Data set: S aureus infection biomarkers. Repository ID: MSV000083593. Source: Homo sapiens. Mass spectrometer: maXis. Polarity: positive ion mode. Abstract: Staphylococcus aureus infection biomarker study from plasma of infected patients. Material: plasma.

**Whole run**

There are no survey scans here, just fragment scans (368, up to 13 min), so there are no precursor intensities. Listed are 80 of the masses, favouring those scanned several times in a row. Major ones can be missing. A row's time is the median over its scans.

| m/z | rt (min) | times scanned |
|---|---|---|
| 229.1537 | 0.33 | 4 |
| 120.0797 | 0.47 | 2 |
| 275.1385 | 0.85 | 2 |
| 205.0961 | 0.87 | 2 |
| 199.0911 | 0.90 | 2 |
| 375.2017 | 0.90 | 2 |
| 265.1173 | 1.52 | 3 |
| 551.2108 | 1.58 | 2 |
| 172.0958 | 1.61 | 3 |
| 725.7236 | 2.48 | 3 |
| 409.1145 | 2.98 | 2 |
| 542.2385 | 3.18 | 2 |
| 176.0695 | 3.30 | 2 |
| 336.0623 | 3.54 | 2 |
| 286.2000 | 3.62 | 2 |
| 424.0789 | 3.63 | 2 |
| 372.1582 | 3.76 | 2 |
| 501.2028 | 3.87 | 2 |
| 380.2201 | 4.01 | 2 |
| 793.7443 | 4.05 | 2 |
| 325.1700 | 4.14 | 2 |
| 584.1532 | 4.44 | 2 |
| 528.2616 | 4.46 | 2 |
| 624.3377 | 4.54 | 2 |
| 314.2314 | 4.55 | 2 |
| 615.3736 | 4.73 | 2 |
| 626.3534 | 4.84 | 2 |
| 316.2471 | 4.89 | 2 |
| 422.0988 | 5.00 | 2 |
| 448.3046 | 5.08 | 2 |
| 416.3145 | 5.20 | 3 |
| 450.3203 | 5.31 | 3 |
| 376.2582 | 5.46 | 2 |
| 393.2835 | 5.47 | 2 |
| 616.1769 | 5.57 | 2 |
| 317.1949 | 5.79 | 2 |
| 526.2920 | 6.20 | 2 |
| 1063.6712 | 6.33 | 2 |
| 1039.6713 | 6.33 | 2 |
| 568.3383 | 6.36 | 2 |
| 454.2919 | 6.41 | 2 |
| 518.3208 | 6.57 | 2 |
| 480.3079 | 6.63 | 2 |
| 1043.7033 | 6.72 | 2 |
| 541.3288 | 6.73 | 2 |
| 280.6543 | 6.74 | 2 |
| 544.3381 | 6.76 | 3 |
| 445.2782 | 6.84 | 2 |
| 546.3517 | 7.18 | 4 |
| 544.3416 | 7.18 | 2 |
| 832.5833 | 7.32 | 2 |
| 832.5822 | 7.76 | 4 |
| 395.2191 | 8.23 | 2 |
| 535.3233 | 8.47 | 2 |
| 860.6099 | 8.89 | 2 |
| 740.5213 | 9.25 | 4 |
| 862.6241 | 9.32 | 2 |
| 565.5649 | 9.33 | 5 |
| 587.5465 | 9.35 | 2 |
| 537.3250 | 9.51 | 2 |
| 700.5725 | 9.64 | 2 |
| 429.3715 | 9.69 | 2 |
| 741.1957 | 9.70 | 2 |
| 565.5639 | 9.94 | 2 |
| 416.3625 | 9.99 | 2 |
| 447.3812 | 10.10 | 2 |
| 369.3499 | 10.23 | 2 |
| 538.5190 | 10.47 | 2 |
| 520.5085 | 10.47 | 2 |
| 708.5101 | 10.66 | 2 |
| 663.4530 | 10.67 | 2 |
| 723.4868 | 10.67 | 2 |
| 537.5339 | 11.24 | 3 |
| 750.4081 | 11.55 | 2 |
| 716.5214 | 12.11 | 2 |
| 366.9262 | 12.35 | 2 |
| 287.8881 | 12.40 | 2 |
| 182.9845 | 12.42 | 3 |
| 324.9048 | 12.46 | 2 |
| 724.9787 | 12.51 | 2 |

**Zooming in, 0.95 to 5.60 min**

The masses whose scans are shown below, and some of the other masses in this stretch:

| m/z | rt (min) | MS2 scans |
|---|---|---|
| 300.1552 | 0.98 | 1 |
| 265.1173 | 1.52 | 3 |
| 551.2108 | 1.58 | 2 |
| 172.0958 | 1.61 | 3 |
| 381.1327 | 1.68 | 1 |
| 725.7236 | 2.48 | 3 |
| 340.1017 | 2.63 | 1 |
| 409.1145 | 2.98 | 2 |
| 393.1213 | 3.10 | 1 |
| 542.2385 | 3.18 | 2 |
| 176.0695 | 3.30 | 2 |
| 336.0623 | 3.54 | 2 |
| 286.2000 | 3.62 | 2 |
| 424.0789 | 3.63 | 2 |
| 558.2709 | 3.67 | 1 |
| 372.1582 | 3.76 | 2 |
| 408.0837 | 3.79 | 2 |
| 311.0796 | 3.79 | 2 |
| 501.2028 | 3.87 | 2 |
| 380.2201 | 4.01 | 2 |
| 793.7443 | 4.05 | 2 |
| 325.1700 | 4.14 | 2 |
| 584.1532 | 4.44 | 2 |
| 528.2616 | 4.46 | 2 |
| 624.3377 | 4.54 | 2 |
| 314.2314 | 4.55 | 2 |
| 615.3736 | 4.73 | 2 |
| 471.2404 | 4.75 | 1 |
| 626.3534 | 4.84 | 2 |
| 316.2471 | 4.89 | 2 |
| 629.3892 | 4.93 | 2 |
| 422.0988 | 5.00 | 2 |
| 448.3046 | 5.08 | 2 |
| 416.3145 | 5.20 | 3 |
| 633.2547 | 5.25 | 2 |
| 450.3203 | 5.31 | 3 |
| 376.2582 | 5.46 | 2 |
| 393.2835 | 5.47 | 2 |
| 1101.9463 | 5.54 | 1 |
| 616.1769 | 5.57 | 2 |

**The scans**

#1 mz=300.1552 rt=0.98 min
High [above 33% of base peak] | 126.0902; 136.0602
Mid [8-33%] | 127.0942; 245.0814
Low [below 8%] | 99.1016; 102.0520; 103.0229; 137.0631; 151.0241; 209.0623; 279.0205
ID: Tentative formulas, best first: C13H22N3O5+ 0.08.

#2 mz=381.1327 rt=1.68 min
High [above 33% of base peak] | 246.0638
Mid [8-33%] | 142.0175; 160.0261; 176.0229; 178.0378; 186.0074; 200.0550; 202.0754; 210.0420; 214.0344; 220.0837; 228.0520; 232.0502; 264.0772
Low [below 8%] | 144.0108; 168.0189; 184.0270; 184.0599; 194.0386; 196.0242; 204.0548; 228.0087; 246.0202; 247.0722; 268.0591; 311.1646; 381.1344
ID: No annotation.

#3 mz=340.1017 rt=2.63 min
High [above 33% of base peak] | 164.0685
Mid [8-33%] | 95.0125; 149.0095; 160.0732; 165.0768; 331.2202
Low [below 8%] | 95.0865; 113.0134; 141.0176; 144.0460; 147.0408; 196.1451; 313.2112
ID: Neutral losses: C6H8O6 to 164.0685. Low-mass fragments fit 95.0125 C5H3O2+.

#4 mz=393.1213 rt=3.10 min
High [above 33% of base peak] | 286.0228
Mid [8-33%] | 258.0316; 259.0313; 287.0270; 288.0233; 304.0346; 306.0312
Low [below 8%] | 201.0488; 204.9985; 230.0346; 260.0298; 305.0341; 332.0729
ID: Best ion formula, uncertain: C17H21N4O5S+. This ion alone may not settle the call. Some main peaks are unassigned, so the spectrum may be mixed.

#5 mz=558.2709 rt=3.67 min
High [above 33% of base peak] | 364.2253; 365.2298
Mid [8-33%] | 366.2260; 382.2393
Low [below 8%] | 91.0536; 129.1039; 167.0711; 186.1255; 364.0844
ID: Neutral losses: C6H8O6 to 382.2393. Low-mass fragments fit 91.0536 C7H7+. Tentative formulas, best first: C27H44NO9S+ 0.19; C30H40NO9+ 0.13.

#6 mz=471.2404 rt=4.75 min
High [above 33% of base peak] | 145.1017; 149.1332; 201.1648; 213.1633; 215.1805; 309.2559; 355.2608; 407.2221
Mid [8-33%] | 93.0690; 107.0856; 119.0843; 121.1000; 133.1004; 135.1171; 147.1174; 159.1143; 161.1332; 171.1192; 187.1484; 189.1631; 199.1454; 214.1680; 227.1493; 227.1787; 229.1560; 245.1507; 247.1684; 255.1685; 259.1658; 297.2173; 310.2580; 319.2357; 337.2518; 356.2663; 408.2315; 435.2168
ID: Neutral losses: 2 H2O to 435.2168, CH2O2 + H2O to 407.2221. Low-mass fragments fit 135.1171 C10H15+, 133.1004 C10H13+, 121.1000 C9H13+, 119.0843 C9H11+, 107.0856 C8H11+, 93.0690 C7H9+.

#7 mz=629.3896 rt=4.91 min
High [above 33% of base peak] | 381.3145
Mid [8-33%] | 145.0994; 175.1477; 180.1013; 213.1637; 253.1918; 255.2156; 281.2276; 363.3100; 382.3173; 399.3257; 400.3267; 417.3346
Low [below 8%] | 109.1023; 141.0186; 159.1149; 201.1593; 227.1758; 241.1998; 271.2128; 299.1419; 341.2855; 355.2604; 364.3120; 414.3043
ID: Ion formula C33H57O11+; adduct and structure open. This scan alone may not settle the call.

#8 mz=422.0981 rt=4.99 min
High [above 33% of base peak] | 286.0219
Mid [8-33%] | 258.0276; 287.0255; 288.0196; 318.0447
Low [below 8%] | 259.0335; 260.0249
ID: [M+H]+ of C20H20ClNO7, probably O-Des[2-aminoethyl]-O-carboxymethyl dehydroamlodipine, CCOC(=O)c1c(COCC(=O)O)nc(C)c(C(=O)OC)c1-c1ccccc1Cl. (p = 0.88).
Chance of each structure for C20H20ClNO7 [M+H]+:
O-Des[2-aminoethyl]-O-carboxymethyl dehydroamlodipine, CCOC(=O)c1c(COCC(=O)O)nc(C)c(C(=O)OC)c1-c1ccccc1Cl: 88%
none of these: 12%
Peak assignments:
258.0276 C11H11ClO5+•
286.0219 C12H11ClO6+•

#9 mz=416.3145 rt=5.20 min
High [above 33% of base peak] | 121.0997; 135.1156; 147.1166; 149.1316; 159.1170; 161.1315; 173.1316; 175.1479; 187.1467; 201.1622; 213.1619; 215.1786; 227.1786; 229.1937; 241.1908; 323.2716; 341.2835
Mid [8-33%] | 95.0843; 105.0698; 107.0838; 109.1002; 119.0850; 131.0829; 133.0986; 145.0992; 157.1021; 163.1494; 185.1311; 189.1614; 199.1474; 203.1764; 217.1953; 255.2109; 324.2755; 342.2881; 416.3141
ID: Likely Glycolithocholic acid, CC(CCC(=O)NCC(=O)O)C1CCC2C3CCC4CC(O)CCC4(C)C3CCC12C or a close isomer (C26H43NO4, [M+H-H2O]+). (p = 0.89). Likely class: Steroids and steroid derivatives.
Chance of each structure:
Glycolithocholic acid, CC(CCC(=O)NCC(=O)O)C1CCC2C3CCC4CC(O)CCC4(C)C3CCC12C as [M+H-H2O]+: 31%
CC(CCC(=O)NCC(=O)O)C1CCC2C3CCC4CC=CCC4(C)C3CCC12C as [M+H]+ (in silico): 3%
none of these: 66%
Peak assignments:
95.0843 C7H11+
105.0698 C8H9+
107.0838 C8H11+
109.1002 C8H13+
119.0850 C9H11+
121.0997 C9H13+
135.1156 C10H15+
147.1166 C11H15+
149.1316 C11H17+
159.1170 C12H15+
161.1315 C12H17+
173.1316 C13H17+
175.1479 C13H19+
185.1311 C14H17+
187.1467 C14H19+
189.1614 C14H21+
199.1474 C15H19+
201.1622 C15H21+
213.1619 C16H21+
215.1786 C16H23+
217.1953 C16H25+ loss of C10H17NO3
227.1786 C17H23+ loss of C9H19NO3
229.1937 C17H25+ loss of C9H17NO3
255.2109 C19H27+ loss of C7H15NO3
323.2716 C24H35+ loss of C2H7NO3
341.2835 C24H37O+ loss of C2H5NO2
416.3141 C26H42NO3+ (precursor)

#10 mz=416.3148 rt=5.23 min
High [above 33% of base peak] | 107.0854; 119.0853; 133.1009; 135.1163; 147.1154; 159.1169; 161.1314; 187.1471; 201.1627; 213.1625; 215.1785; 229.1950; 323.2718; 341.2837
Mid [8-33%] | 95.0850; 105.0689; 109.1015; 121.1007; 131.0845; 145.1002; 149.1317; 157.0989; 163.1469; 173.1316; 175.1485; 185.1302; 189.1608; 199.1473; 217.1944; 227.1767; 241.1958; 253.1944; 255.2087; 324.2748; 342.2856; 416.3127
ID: Likely Glycolithocholic acid, CC(CCC(=O)NCC(=O)O)C1CCC2C3CCC4CC(O)CCC4(C)C3CCC12C or a close isomer (C26H43NO4, [M+H-H2O]+). (p = 0.89). Likely class: Steroids and steroid derivatives.
Chance of each structure:
Glycolithocholic acid, CC(CCC(=O)NCC(=O)O)C1CCC2C3CCC4CC(O)CCC4(C)C3CCC12C as [M+H-H2O]+: 31%
CC(CCC(=O)NCC(=O)O)C1CCC2C3CCC4CC=CCC4(C)C3CCC12C as [M+H]+ (in silico): 3%
none of these: 66%
Peak assignments:
95.0850 C7H11+
105.0689 C8H9+
107.0854 C8H11+
109.1015 C8H13+
119.0853 C9H11+
121.1007 C9H13+
131.0845 C10H11+
133.1009 C10H13+
135.1163 C10H15+
145.1002 C11H13+
147.1154 C11H15+
149.1317 C11H17+
159.1169 C12H15+
161.1314 C12H17+
163.1469 C12H19+
173.1316 C13H17+
185.1302 C14H17+
187.1471 C14H19+
199.1473 C15H19+
201.1627 C15H21+
213.1625 C16H21+
215.1785 C16H23+
217.1944 C16H25+ loss of C10H17NO3
227.1767 C17H23+ loss of C9H19NO3
229.1950 C17H25+ loss of C9H17NO3
253.1944 C19H25+ loss of C7H17NO3
255.2087 C19H27+ loss of C7H15NO3
323.2718 C24H35+ loss of C2H7NO3
341.2837 C24H37O+ loss of C2H5NO2
416.3127 C26H42NO3+ (precursor)

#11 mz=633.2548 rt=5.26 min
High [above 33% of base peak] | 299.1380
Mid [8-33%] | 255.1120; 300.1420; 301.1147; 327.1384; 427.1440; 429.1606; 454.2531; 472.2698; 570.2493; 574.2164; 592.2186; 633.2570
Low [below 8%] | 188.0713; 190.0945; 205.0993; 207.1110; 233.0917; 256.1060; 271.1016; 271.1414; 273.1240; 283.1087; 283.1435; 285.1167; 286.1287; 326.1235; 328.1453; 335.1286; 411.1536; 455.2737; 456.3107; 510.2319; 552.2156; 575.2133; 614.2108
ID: Best ion formula, uncertain: C33H37N4O9+. The call may need more than this one scan. (p = 0.62).
Peak assignments:
205.0993 C16H13+
207.1110 C11H15N2O2+
233.0917 C12H13N2O3+
255.1120 C15H15N2O2+
256.1060 C14H14N3O2+
271.1414 C16H19N2O2+
283.1435 C17H19N2O2+
299.1380 C17H19N2O3+
301.1147 C16H17N2O4+
327.1384 C11H23N2O9+
411.1536 C22H23N2O6+
427.1440 C17H23N4O9+
472.2698 C30H36N2O3+•
574.2164 C31H32N3O8+ loss of C2H5NO
575.2133 C30H31N4O8+ loss of C3H6O
633.2570 C33H37N4O9+ (precursor)

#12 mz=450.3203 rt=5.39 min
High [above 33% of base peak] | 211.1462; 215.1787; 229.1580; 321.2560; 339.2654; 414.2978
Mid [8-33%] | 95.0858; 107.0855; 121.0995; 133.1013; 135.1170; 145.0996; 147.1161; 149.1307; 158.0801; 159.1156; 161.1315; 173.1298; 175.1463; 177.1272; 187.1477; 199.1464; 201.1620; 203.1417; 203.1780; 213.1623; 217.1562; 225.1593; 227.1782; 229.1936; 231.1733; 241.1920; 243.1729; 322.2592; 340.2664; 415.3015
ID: [M+H]+ of C26H43NO5, probably Glycoursodeoxycholic acid, CC(CCC(=O)NCC(=O)O)C1CCC2C3C(O)CC4CC(O)CCC4(C)C3CCC12C. (p = 0.82). Likely class: Steroids and steroid derivatives.
Chance of each structure for C26H43NO5 [M+H]+:
Glycoursodeoxycholic acid, CC(CCC(=O)NCC(=O)O)C1CCC2C3C(O)CC4CC(O)CCC4(C)C3CCC12C: 82%
glycodeoxycholic acid, CC(CCC(=O)NCC(=O)O)C1CCC2C3CCC4CC(O)CCC4(C)C3CC(O)C12C: 3%
none of these: 15%
Peak assignments:
95.0858 C7H11+
107.0855 C8H11+
121.0995 C9H13+
133.1013 C10H13+
135.1170 C10H15+
145.0996 C11H13+
147.1161 C11H15+
149.1307 C11H17+
158.0801 C7H12NO3+
159.1156 C12H15+
161.1315 C12H17+
175.1463 C13H19+
177.1272 C12H17O+
187.1477 C14H19+
199.1464 C15H19+
201.1620 C15H21+
203.1417 C14H19O+
203.1780 C15H23+
211.1462 C16H19+
213.1623 C16H21+
215.1787 C16H23+
217.1562 C15H21O+
227.1782 C17H23+
229.1580 C16H21O+
229.1936 C17H25+
231.1733 C16H23O+
241.1920 C18H25+
243.1729 C17H23O+
321.2560 C24H33+
339.2654 C24H35O+
414.2978 C26H40NO3+ loss of 2 H2O

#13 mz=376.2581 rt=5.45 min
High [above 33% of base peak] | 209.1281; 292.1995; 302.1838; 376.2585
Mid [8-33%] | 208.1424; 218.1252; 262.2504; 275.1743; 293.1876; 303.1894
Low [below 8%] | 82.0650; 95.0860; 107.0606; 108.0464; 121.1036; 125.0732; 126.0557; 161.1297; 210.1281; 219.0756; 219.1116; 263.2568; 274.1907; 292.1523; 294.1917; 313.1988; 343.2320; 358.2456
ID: Tentatively CC(C)(C)C(=O)Nc1cc(NC(=O)C(C)(C)C)cc(NC(=O)C(C)(C)C)c1 (C21H33N3O3, [M+H]+). (p = 0.69). Likely class: Benzene and substituted derivatives.
Chance of each structure for C21H33N3O3 [M+H]+:
CC(C)(C)C(=O)Nc1cc(NC(=O)C(C)(C)C)cc(NC(=O)C(C)(C)C)c1: 69%
none of these: 31%
Peak assignments:
82.0650 C5H8N+
95.0860 C7H11+
107.0606 C6H7N2+
208.1424 C11H18N3O+ loss of C10H16O2
209.1281 C11H17N2O2+ loss of C10H17NO
219.0756 C11H11N2O3+ loss of C10H23N
219.1116 C12H15N2O2+ loss of C9H19NO
262.2504 C18H32N+ loss of C3H2N2O3
274.1907 C16H24N3O+ loss of C5H10O2
275.1743 C16H23N2O2+ loss of C5H11NO
292.1995 C16H26N3O2+ loss of C5H8O
302.1838 C17H24N3O2+ loss of C4H10O
358.2456 C21H32N3O2+ loss of H2O
376.2585 C21H34N3O3+ (precursor)

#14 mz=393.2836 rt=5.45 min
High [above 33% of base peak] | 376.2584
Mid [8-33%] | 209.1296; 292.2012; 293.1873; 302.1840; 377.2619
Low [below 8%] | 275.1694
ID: Appears at about the same time as scan 13, and the two masses fit one molecule, C21H33N3O3, as [M+H]+ there and [M+NH4]+ here. Tentatively CC(C)(C)C(=O)Nc1cc(NC(=O)C(C)(C)C)cc(NC(=O)C(C)(C)C)c1 (C21H33N3O3, [M+NH4]+). (p = 0.67). Likely class: Benzene and substituted derivatives.
Chance of each structure for C21H33N3O3 [M+NH4]+:
CC(C)(C)C(=O)Nc1cc(NC(=O)C(C)(C)C)cc(NC(=O)C(C)(C)C)c1: 67%
N-[3,5-bis(2-methylbutanoylamino)phenyl]-2-methylbutanamide, CCC(C)C(=O)Nc1cc(NC(=O)C(C)CC)cc(NC(=O)C(C)CC)c1: 5%
none of these: 28%
Peak assignments:
292.2012 C16H26N3O2+ loss of C5H11NO
293.1873 C19H23N3+•
302.1840 C19H26O3+•
376.2584 C21H34N3O3+ loss of NH3

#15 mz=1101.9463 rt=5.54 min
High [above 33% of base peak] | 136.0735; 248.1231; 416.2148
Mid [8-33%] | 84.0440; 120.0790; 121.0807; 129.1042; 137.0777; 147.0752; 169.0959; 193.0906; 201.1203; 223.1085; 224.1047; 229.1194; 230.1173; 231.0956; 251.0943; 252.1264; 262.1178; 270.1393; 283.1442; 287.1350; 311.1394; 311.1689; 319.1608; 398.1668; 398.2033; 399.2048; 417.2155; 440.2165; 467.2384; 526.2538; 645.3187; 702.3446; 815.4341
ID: Low-mass fragments fit 147.0752 C5H11N2O3+, 84.0440 C4H6NO+.

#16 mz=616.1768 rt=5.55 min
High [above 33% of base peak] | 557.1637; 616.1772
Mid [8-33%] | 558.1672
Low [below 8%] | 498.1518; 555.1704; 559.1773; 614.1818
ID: Tentative formulas, best first: C26H35NO14P+ 0.36.

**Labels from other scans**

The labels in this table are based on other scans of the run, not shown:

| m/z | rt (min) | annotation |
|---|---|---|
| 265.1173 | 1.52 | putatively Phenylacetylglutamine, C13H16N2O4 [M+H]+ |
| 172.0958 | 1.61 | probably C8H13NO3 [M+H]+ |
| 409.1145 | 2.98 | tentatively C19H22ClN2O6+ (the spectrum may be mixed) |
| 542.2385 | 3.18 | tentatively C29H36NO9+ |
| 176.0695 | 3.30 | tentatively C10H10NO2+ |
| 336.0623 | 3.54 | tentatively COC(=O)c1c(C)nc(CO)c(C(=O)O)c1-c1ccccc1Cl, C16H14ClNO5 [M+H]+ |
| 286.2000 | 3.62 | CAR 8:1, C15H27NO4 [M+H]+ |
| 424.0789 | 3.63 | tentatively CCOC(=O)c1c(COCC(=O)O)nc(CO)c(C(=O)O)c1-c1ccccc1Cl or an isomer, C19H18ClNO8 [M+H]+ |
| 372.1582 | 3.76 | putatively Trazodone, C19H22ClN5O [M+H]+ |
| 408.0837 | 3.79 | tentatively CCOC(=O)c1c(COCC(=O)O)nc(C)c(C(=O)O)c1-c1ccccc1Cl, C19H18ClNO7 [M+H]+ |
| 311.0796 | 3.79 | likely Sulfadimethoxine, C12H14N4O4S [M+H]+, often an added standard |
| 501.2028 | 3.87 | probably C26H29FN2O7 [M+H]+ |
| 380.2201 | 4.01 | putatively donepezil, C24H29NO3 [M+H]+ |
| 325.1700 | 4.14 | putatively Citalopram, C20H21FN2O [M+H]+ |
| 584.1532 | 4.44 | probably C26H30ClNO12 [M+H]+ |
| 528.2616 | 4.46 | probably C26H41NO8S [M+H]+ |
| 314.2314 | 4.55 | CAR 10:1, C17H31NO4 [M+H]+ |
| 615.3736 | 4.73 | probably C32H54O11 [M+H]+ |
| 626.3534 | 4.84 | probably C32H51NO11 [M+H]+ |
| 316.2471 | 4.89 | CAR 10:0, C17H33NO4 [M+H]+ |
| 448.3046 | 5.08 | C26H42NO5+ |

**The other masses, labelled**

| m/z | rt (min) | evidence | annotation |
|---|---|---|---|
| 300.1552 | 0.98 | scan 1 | unknown |
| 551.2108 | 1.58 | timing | probably [2M+Na]+ of the molecule that gives 265.1173 (putatively Phenylacetylglutamine) |
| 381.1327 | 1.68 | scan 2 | unknown |
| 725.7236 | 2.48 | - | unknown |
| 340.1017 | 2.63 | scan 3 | unknown |
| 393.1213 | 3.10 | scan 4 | tentatively C17H21N4O5S+ (the spectrum may be mixed) |
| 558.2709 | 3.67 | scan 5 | unknown |
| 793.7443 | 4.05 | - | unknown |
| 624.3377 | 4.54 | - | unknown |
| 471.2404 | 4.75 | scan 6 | unknown |
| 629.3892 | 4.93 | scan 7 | probably C33H57O11+ |
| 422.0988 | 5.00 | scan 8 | likely O-Des[2-aminoethyl]-O-carboxymethyl dehydroamlodipine, C20H20ClNO7 [M+H]+ |
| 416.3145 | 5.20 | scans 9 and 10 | likely Glycolithocholic acid or an isomer, C26H43NO4 [M+H-H2O]+ |
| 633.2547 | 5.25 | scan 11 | tentatively C33H37N4O9+ |
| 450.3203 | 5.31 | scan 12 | likely Glycoursodeoxycholic acid, C26H43NO5 [M+H]+ |
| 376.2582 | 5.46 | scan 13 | tentatively CC(C)(C)C(=O)Nc1cc(NC(=O)C(C)(C)C)cc(NC(=O)C(C)(C)C)c1, C21H33N3O3 [M+H]+, usually a lab contaminant |
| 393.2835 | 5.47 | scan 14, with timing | probably [M+NH4]+ of the molecule that gives 376.2582 (C21H33N3O3), usually a lab contaminant |
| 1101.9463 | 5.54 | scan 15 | unknown |
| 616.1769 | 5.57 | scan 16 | unknown |

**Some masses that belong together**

- At 1.52 min, 2 masses probably come from one molecule, putatively Phenylacetylglutamine (C13H16N2O4): 265.1173 [M+H]+ and 551.2108 [2M+Na]+.
- At 5.46 min, 2 masses probably come from one molecule, tentatively CC(C)(C)C(=O)Nc1cc(NC(=O)C(C)(C)C)cc(NC(=O)C(C)(C)C)c1 (C21H33N3O3), usually a lab contaminant: 376.2582 [M+H]+ and 393.2835 [M+NH4]+.